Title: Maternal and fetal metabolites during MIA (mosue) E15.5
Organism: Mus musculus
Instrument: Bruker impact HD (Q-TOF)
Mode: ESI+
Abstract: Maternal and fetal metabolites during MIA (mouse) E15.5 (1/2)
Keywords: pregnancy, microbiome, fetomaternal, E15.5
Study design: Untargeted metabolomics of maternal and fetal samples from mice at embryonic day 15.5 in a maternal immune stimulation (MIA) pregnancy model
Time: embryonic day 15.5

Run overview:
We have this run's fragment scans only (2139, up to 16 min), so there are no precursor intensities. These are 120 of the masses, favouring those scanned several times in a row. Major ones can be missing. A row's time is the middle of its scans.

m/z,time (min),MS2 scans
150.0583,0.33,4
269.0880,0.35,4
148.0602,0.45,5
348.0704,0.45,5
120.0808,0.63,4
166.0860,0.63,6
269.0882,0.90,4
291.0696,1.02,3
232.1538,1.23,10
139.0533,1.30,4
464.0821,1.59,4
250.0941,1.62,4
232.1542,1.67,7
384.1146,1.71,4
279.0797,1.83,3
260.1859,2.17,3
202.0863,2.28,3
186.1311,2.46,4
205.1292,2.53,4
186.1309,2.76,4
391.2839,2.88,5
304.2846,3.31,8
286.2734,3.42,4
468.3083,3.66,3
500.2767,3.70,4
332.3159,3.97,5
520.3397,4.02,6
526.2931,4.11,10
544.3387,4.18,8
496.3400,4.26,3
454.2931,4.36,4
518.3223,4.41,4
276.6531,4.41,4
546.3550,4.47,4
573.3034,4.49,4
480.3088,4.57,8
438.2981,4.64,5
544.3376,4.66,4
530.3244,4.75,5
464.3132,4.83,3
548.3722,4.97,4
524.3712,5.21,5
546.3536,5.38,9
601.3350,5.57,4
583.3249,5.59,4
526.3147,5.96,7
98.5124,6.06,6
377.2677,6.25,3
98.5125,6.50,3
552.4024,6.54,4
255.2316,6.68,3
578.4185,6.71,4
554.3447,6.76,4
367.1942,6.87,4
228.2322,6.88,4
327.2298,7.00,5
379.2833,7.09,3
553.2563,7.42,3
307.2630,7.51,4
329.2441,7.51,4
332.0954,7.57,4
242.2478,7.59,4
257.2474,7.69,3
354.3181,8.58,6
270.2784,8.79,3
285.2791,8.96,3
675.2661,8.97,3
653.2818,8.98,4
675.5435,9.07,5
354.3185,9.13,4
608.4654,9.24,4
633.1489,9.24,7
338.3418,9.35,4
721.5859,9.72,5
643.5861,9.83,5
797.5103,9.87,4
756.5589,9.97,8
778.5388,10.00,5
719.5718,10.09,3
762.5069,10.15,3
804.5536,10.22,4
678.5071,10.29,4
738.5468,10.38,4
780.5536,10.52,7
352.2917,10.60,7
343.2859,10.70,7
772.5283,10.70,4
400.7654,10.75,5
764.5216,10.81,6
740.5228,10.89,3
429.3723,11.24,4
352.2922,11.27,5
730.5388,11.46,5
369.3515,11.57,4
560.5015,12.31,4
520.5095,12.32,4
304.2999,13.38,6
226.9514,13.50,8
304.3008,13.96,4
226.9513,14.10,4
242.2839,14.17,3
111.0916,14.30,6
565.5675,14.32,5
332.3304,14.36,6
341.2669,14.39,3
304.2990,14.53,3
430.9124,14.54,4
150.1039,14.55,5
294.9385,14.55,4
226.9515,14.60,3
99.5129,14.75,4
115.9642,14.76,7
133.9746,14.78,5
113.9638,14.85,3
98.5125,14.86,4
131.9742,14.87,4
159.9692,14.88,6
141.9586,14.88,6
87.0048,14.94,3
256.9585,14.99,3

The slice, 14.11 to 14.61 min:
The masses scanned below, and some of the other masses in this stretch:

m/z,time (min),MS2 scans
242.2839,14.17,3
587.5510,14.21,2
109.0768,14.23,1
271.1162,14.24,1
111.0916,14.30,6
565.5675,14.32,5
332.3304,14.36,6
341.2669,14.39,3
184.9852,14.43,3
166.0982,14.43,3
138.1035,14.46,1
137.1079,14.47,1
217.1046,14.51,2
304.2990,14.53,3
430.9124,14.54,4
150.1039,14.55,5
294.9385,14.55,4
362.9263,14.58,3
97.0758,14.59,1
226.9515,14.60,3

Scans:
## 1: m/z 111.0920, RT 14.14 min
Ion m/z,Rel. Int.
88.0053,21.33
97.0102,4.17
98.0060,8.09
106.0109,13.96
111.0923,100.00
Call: Ion formula probably C6H11N2+. A better scan would help confirm this.

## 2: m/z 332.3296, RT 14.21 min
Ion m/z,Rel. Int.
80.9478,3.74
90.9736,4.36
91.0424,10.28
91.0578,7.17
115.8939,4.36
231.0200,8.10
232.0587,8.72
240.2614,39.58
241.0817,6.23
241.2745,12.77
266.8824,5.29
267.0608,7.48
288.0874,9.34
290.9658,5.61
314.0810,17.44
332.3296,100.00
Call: Composition C23H42N+; not identified further.

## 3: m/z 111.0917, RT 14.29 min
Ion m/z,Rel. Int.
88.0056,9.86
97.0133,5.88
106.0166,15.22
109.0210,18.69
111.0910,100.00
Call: Ion formula probably C6H11N2+.

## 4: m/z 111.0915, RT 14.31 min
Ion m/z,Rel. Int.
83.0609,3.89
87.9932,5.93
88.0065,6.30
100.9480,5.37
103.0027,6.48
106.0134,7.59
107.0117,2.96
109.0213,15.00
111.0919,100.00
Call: Ion formula probably C6H11N2+.

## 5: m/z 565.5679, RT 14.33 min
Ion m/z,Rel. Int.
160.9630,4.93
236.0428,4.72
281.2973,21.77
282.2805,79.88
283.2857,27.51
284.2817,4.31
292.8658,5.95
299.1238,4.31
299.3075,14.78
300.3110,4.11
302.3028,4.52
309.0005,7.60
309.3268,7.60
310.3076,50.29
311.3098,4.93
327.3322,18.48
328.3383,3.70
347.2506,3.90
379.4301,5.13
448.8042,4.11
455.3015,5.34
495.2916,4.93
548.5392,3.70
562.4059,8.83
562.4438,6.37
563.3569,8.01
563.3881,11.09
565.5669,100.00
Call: Ion formula probably C36H73N2O2+.

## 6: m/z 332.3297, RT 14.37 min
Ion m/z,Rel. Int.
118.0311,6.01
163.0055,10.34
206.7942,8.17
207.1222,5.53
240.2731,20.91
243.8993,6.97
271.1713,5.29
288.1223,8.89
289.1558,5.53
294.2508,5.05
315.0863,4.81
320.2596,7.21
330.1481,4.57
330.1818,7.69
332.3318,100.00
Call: Ion formula probably C23H42N+.

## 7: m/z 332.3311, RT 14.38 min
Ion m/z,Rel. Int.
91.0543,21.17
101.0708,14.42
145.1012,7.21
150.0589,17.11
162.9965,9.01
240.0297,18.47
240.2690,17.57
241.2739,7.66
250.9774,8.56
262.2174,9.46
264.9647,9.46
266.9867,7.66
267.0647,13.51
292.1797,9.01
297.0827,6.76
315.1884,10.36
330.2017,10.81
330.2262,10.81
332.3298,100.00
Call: Tentatively Benzyl-dimethyl-tetradecylammonium, CCCCCCCCCCCCCC[N+](C)(C)Cc1ccccc1 or a related isomer (C23H42N, [M]+).

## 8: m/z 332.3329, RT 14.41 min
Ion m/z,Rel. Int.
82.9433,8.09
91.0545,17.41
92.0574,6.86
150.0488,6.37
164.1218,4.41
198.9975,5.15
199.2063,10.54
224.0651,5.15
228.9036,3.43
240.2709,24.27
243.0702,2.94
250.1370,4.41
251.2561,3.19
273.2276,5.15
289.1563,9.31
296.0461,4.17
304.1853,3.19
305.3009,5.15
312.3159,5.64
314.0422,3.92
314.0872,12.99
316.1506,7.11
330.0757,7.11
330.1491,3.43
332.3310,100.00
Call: Composition C23H42N+; not identified further. A better scan would help confirm this.

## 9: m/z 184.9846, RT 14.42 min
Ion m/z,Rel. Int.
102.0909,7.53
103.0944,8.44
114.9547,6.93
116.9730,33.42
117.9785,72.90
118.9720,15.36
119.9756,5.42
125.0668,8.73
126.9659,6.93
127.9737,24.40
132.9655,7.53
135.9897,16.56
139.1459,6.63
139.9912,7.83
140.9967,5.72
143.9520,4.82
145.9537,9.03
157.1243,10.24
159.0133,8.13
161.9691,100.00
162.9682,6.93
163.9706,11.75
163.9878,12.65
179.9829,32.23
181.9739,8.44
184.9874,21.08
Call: Reads as inorganic or metal-containing ion.

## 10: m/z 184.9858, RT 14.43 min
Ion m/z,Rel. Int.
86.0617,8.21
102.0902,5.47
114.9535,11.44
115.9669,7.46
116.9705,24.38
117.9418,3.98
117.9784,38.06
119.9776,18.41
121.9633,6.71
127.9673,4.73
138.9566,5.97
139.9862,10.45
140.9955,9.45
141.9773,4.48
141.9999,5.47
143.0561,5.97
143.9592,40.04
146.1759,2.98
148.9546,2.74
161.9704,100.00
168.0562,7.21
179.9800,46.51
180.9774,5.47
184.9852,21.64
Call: Reads as inorganic or metal-containing ion.

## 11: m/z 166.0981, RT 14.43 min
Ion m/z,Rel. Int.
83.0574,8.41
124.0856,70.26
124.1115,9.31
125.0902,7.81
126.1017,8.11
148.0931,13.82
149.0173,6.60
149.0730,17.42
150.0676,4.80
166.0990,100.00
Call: Low-mass fragments fit 126.1017 C6H12N3+. Tentative formulas, best first: C8H12N3O+, score 0.51. Top candidate: [M+H]+ of C8H11N3O. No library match.

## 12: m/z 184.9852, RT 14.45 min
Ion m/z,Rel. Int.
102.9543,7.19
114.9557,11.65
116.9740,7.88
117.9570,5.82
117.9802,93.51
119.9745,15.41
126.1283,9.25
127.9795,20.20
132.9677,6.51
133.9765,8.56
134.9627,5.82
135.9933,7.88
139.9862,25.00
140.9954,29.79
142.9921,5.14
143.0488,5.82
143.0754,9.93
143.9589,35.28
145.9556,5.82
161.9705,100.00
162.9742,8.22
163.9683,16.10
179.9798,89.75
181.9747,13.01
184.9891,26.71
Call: Reads as inorganic or metal-containing ion.

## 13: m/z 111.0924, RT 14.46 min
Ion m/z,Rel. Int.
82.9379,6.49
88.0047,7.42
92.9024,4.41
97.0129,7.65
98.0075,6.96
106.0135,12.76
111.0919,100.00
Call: Ion formula probably C6H11N2+. A better scan would help confirm this.

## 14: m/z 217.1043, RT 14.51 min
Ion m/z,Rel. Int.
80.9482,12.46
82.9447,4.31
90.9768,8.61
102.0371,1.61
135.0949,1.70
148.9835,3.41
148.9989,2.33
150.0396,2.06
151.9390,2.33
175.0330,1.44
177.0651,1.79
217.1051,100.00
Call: Reads as inorganic or metal-containing ion.

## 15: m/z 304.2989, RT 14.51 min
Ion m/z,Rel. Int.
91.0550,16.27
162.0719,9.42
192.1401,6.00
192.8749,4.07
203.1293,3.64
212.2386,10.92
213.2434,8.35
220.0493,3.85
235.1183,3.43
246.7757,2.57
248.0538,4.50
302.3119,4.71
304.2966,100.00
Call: Composition C21H38N+; not identified further.

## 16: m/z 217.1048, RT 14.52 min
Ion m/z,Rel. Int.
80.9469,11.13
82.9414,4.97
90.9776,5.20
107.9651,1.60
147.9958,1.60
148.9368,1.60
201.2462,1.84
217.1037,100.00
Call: Reads as inorganic or metal-containing ion.

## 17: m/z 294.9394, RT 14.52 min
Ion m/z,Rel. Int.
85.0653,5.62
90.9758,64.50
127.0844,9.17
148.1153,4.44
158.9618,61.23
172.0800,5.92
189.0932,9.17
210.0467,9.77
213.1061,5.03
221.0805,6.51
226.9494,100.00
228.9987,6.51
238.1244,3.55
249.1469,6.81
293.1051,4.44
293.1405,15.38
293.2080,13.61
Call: Reads as salt cluster ion.

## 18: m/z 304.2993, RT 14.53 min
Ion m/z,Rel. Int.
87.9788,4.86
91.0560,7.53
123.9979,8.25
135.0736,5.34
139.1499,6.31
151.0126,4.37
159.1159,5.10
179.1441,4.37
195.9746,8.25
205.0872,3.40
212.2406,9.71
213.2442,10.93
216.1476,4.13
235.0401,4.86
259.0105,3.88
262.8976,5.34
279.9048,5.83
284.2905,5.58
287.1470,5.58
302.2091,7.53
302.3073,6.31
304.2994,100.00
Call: Ion formula probably C21H38N+.

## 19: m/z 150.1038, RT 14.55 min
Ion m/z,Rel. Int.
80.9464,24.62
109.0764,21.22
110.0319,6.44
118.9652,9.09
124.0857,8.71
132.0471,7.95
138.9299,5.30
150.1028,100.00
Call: Low-mass fragments fit 109.0764 C6H9N2+. No confident formula. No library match.

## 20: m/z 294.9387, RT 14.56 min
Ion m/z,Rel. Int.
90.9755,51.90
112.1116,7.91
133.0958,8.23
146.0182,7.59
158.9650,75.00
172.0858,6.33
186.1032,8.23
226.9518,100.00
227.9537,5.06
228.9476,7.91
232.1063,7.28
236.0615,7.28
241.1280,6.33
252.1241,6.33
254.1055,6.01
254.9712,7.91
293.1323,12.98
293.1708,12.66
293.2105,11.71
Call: Reads as salt cluster ion.

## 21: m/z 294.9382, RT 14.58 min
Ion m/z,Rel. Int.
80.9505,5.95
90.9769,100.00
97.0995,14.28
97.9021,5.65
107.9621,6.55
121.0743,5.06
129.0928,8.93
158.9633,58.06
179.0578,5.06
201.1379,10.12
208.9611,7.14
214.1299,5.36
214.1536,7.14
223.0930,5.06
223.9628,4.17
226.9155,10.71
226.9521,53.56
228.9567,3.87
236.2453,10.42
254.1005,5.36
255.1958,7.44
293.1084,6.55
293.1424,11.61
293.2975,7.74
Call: Reads as salt cluster ion.

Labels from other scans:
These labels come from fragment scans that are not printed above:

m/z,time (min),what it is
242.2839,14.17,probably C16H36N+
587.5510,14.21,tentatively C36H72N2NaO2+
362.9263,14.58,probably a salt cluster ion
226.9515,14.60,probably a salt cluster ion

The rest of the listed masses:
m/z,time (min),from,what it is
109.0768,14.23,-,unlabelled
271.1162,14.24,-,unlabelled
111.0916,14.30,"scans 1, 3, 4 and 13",tentatively C6H11N2+
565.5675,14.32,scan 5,tentatively C36H73N2O2+
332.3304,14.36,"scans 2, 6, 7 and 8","tentatively Benzyl-dimethyl-tetradecylammonium or an isomer, C23H42N [M]+, usually a lab contaminant"
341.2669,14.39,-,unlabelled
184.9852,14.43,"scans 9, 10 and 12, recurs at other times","probably an inorganic or metal-containing ion (perhaps background, or a peak's tail)"
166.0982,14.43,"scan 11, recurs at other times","unlabelled (perhaps background, or a peak's tail)"
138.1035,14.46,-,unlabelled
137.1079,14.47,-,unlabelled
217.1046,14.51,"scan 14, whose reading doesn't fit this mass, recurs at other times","unlabelled (perhaps background, or a peak's tail)"
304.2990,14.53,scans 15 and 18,probably C21H38N+
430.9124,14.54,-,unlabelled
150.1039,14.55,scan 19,unlabelled
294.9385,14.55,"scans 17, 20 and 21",probably a salt cluster ion
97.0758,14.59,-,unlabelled